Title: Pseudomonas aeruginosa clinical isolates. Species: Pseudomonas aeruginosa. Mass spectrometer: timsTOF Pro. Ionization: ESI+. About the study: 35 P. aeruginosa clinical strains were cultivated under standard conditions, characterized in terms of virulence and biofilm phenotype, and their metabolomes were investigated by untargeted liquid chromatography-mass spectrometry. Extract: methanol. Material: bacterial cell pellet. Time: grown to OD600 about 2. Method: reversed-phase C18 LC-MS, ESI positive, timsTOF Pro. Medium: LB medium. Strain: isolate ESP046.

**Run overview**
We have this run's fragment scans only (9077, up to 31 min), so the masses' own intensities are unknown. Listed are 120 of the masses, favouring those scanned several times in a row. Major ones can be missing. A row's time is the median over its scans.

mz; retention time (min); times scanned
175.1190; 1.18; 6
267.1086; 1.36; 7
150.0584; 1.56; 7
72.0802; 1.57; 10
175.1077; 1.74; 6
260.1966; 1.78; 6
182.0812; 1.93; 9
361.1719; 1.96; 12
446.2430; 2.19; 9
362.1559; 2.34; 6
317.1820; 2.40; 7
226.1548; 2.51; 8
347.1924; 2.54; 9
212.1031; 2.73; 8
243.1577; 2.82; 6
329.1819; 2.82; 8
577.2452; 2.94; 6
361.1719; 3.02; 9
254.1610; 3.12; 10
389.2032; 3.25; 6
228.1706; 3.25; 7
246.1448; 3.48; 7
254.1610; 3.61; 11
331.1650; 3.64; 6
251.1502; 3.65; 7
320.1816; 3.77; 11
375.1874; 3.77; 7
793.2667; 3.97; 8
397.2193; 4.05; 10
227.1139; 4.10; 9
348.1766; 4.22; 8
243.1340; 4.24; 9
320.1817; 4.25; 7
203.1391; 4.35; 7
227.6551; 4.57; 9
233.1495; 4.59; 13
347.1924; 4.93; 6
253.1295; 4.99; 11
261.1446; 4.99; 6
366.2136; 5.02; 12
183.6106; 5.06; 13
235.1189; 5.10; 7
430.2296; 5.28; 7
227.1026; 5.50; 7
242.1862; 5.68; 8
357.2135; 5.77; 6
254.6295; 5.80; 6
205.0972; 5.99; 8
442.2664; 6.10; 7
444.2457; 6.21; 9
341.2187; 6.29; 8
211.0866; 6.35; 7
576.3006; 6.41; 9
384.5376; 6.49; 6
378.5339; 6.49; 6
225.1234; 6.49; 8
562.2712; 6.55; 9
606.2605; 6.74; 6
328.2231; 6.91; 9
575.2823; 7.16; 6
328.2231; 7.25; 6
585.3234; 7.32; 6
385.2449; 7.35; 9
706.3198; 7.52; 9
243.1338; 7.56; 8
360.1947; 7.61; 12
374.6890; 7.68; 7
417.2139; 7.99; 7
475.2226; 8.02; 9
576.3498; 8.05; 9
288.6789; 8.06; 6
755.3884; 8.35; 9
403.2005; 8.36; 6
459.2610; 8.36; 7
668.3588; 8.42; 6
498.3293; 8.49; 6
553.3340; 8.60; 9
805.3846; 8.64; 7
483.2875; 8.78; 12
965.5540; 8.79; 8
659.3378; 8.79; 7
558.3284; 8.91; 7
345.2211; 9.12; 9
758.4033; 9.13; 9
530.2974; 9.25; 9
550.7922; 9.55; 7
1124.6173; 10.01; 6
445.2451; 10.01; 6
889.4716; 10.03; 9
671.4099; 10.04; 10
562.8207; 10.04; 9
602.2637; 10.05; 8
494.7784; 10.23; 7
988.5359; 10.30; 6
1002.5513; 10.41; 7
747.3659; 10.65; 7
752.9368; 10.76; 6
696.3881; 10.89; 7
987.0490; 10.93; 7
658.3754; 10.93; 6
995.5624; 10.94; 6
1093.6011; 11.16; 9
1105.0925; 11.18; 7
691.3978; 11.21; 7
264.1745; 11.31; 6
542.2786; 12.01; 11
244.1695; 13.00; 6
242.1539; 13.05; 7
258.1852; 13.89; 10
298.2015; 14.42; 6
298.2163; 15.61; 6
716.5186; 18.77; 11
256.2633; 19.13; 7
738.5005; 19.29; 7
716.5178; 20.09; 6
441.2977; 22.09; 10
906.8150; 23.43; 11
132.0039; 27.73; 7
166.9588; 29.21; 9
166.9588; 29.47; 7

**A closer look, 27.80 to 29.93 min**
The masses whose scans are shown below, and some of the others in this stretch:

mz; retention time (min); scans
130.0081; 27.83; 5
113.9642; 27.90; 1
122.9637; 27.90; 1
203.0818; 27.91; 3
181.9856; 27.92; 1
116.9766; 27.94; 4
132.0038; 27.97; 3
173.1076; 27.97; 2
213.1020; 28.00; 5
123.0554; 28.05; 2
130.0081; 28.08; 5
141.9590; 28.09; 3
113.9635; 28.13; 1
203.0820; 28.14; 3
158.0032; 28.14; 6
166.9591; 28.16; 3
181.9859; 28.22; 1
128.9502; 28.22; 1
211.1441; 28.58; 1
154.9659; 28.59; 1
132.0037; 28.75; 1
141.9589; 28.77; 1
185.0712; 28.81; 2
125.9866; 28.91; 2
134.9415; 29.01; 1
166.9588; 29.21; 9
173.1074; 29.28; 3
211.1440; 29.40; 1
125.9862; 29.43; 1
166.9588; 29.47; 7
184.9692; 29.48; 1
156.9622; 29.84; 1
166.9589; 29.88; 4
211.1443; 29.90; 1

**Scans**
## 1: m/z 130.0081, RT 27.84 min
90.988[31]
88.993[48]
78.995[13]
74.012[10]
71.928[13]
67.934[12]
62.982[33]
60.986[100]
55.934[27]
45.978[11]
Not annotated.

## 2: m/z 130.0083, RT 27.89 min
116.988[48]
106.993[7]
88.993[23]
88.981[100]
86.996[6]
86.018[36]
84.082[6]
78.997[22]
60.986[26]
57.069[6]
Losses from the precursor: CO2 to 86.018.

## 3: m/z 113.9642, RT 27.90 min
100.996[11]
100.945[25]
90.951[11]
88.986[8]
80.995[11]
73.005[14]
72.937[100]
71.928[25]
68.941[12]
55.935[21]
Reads as inorganic or metal-containing ion.

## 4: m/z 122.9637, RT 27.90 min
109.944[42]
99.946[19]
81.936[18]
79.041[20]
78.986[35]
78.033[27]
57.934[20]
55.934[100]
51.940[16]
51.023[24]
Reads as inorganic or metal-containing ion.

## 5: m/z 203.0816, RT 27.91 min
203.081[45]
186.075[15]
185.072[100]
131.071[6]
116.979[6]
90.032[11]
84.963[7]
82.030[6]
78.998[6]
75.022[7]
Tentatively Vasicinone, O=c1c2ccccc2nc2n1CCC2O (C11H10N2O2, [M+H]+).
Peak assignments:
  185.072: C11H9N2O+ (loss of H2O)
  203.081: C11H11N2O2+ precursor
Chance of each structure for C11H10N2O2 [M+H]+:
  Vasicinone, O=c1c2ccccc2nc2n1CCC2O 58%
  2-(1H-pyrazin-4-yl)benzoic acid, O=C(O)c1ccccc1N1C=CNC=C1 4%
  3-acetyl-4-methyl-1H-1,8-naphthyridin-2-one, CC(=O)c1c(C)c2cccnc2[nH]c1=O 3%
  none of these 35%

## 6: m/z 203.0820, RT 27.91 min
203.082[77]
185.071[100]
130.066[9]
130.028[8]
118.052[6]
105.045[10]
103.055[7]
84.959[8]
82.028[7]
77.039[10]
Tentatively Vasicinone, O=c1c2ccccc2nc2n1CCC2O (C11H10N2O2, [M+H]+).
Peak assignments:
  77.039: C6H5+
  82.028: C4H4NO+
  103.055: C8H7+
  105.045: C6H5N2+ (loss of C5H6O2)
  185.071: C11H9N2O+ (loss of H2O)
  203.082: C11H11N2O2+ precursor
Chance of each structure for C11H10N2O2 [M+H]+:
  Vasicinone, O=c1c2ccccc2nc2n1CCC2O 58%
  none of these 42%

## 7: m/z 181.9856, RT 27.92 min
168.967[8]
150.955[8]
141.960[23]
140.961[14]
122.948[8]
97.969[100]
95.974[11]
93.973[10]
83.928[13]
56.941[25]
Reads as inorganic or metal-containing ion.

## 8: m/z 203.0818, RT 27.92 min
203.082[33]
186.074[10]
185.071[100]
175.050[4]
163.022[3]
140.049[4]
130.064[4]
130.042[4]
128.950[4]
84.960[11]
Tentatively Vasicinone, O=c1c2ccccc2nc2n1CCC2O (C11H10N2O2, [M+H]+). This scan alone may not settle the call.
Peak assignments:
  175.050: C9H7N2O2+ (loss of C2H4)
  185.071: C11H9N2O+ (loss of H2O)
  203.082: C11H11N2O2+ precursor
Chance of each structure for C11H10N2O2 [M+H]+:
  Vasicinone, O=c1c2ccccc2nc2n1CCC2O 54%
  none of these 46%

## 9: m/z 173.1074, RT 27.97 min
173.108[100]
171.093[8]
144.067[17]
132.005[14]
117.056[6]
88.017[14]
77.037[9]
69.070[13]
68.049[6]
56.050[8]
Best ion formula, uncertain: C11H13N2+.

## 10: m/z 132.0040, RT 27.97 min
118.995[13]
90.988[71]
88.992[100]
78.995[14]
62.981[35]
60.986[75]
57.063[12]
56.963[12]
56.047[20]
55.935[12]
Unknown.

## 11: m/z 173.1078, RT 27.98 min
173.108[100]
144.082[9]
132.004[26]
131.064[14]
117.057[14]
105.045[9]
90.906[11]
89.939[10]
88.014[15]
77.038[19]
Best ion formula, uncertain: C11H13N2+.

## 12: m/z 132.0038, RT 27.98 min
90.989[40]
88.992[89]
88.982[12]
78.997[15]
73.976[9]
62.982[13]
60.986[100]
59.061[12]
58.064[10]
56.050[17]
Unknown.

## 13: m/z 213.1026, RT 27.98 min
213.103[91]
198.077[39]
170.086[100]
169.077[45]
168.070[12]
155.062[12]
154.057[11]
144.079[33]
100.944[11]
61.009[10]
The ion is C13H13N2O+. This scan alone may not settle the call.

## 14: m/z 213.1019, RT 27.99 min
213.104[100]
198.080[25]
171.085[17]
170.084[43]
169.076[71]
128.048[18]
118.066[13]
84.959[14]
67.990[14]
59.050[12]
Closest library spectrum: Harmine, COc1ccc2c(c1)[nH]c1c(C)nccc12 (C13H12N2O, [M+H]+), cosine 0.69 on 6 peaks; too weak to name it. Ranked ion formulas (unconfirmed): C13H13N2O+, score 0.76. The first would be C13H12N2O as [M+H]+. If C13H13N2O+: fragment formulas: 169.076 C11H9N2+, 118.066 C8H8N+, 59.050 C3H7O+.

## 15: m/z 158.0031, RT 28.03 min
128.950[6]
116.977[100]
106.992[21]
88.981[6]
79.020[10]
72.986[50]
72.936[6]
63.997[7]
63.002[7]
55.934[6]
Reads as inorganic or metal-containing ion.

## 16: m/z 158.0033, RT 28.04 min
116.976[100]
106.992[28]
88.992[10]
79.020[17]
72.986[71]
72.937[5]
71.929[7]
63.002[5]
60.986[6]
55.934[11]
Reads as inorganic or metal-containing ion.

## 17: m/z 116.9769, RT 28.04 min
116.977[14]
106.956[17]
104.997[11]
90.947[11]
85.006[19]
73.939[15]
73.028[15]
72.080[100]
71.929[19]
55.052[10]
Reads as inorganic or metal-containing ion. This scan alone may not settle the call.

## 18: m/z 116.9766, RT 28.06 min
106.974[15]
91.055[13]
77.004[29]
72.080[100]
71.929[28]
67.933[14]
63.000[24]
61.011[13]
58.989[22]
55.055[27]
Reads as inorganic or metal-containing ion. This scan alone may not settle the call.

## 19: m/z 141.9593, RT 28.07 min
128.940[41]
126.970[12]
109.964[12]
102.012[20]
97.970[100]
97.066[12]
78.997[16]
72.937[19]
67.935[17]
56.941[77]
Reads as inorganic or metal-containing ion.

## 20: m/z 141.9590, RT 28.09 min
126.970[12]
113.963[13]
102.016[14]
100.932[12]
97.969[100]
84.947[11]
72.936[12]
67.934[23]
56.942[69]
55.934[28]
Reads as inorganic or metal-containing ion.

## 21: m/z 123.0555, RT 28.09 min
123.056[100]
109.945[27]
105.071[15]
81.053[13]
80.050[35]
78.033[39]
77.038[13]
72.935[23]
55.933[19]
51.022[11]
Tentatively Nicotinamide, NC(=O)c1cccnc1 (C6H6N2O, [M+H]+).

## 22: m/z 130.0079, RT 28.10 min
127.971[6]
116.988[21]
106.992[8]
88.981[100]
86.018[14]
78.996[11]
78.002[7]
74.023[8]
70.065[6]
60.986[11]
Losses from the precursor: CO2 to 86.018.

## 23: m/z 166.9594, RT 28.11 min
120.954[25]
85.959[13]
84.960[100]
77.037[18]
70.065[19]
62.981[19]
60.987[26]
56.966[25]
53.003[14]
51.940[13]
Reads as inorganic or metal-containing ion.

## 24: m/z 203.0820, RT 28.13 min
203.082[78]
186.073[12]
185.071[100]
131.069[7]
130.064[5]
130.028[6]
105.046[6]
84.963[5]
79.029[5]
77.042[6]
Tentatively Vasicinone, O=c1c2ccccc2nc2n1CCC2O (C11H10N2O2, [M+H]+). This scan alone may not settle the call.
Peak assignments:
  79.029: C4H3N2+
  185.071: C11H9N2O+ (loss of H2O)
  203.082: C11H11N2O2+ precursor
Chance of each structure for C11H10N2O2 [M+H]+:
  Vasicinone, O=c1c2ccccc2nc2n1CCC2O 54%
  none of these 46%

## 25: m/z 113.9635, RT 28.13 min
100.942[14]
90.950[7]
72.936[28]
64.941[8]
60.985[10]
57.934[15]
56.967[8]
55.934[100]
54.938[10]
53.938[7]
Reads as inorganic or metal-containing ion.

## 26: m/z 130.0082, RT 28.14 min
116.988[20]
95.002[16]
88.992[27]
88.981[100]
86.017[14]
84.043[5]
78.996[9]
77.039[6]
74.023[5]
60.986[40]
Losses from the precursor: CO2 to 86.017.

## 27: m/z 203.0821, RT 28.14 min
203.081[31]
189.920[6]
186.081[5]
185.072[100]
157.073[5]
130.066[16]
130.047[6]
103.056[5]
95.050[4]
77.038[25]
Likely Vasicinone, O=c1c2ccccc2nc2n1CCC2O (C11H10N2O2, [M+H]+). This scan alone may not settle the call.
Peak assignments:
  77.038: C6H5+ phenyl
  185.072: C11H9N2O+ (loss of H2O)
  203.081: C11H11N2O2+ precursor
Chance of each structure for C11H10N2O2 [M+H]+:
  Vasicinone, O=c1c2ccccc2nc2n1CCC2O 75%
  none of these 25%

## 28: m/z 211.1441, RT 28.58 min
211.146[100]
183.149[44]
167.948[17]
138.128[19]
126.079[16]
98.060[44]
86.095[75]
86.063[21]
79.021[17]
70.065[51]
Losses from the precursor: CO to 183.149. Fragments with one fitting formula: 138.128 C9H16N+, 98.060 C5H8NO+, 70.065 C4H8N+. Often a marker: 70.065 (proline immonium); isomers are possible.

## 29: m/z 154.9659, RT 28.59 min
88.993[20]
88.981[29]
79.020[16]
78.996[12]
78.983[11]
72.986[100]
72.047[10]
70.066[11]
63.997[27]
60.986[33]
No confident match or formula.

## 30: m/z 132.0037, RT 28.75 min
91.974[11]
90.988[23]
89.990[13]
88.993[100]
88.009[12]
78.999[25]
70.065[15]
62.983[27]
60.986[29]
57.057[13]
No confident match or formula.

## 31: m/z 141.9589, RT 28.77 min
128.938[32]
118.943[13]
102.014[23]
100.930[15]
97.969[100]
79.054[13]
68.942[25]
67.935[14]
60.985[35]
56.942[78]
Reads as inorganic or metal-containing ion.

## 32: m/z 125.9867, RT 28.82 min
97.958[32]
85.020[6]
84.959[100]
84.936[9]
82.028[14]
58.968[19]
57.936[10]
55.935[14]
Reads as inorganic or metal-containing ion.

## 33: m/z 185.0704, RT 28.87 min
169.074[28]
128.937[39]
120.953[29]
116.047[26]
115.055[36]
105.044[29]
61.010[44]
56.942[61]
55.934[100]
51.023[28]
Fragments with one fitting formula: 115.055 C9H7+, 51.023 C4H3+.

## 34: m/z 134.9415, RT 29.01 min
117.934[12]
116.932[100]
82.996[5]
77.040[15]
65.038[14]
Losses from the precursor: H2O to 116.932.

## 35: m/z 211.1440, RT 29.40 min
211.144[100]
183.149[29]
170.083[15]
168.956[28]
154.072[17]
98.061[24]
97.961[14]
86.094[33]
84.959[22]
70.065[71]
Tentatively Cyclo(proline-leucine), CC(C)CC1NC(=O)C2CCCN2C1=O or a related isomer (C11H18N2O2, [M+H]+).

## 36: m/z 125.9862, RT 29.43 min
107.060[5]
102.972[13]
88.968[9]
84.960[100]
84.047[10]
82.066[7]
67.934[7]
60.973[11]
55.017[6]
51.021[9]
Reads as inorganic or metal-containing ion.

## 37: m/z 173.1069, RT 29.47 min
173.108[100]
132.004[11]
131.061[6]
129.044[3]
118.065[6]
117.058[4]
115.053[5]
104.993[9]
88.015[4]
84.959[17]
Best ion formula, uncertain: C11H13N2+. This scan alone may not settle the call.

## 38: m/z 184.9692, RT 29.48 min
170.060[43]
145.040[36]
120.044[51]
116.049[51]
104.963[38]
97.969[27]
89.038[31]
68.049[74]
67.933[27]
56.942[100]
No annotation.

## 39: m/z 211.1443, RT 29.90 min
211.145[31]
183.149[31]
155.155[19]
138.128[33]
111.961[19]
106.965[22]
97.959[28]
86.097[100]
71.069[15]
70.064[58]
The ion is C11H19N2O2+.
Peak assignments:
  70.064: C4H8N+
  86.097: C5H12N+
  138.128: C9H16N+ (loss of C2H3NO2)
  155.155: C9H19N2+ (loss of C2O2)
  183.149: C10H19N2O+ (loss of CO)
  211.145: C11H19N2O2+ precursor
Chance of each structure for C11H18N2O2 [M+H]+:
  Cyclo(proline-leucine), CC(C)CC1NC(=O)C2CCCN2C1=O 26%
  none of these 74%

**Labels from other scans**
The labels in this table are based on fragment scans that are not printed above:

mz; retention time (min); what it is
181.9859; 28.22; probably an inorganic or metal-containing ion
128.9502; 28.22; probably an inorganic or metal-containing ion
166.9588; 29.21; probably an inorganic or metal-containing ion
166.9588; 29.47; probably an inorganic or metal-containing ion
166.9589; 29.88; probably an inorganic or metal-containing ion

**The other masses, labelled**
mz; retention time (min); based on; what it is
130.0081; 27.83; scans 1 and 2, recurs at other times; unassigned (perhaps background, or a peak's tail)
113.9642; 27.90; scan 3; probably an inorganic or metal-containing ion
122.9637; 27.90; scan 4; probably an inorganic or metal-containing ion
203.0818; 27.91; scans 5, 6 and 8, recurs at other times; tentatively Vasicinone, C11H10N2O2 [M+H]+ (perhaps background, or a peak's tail)
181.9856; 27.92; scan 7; probably an inorganic or metal-containing ion
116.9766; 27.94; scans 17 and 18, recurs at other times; probably an inorganic or metal-containing ion (perhaps background, or a peak's tail)
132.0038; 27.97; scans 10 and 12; unassigned
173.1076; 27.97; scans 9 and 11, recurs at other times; tentatively C11H13N2+ (perhaps background, or a peak's tail)
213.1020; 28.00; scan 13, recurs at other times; probably C13H13N2O+ (perhaps background, or a peak's tail)
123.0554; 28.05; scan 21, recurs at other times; tentatively Nicotinamide, C6H6N2O [M+H]+ (perhaps background, or a peak's tail)
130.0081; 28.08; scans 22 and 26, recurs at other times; unassigned (perhaps background, or a peak's tail)
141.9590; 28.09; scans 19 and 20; probably an inorganic or metal-containing ion
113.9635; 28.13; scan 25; probably an inorganic or metal-containing ion
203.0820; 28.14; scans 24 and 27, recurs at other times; likely Vasicinone, C11H10N2O2 [M+H]+ (perhaps background, or a peak's tail)
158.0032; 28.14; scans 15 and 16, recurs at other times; probably an inorganic or metal-containing ion (perhaps background, or a peak's tail)
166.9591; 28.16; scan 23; probably an inorganic or metal-containing ion
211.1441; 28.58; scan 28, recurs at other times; unassigned (perhaps background, or a peak's tail)
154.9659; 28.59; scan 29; unassigned
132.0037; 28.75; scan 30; unassigned
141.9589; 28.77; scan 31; probably an inorganic or metal-containing ion
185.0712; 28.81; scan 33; unassigned
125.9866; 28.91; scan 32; probably an inorganic or metal-containing ion
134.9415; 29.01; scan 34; unassigned
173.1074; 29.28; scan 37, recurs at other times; tentatively C11H13N2+ (perhaps background, or a peak's tail)
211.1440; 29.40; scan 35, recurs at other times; tentatively Cyclo(proline-leucine) or an isomer, C11H18N2O2 [M+H]+ (perhaps background, or a peak's tail)
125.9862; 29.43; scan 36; probably an inorganic or metal-containing ion
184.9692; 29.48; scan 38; unassigned
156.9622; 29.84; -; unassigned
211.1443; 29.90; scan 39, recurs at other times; C11H19N2O2+ (perhaps background, or a peak's tail)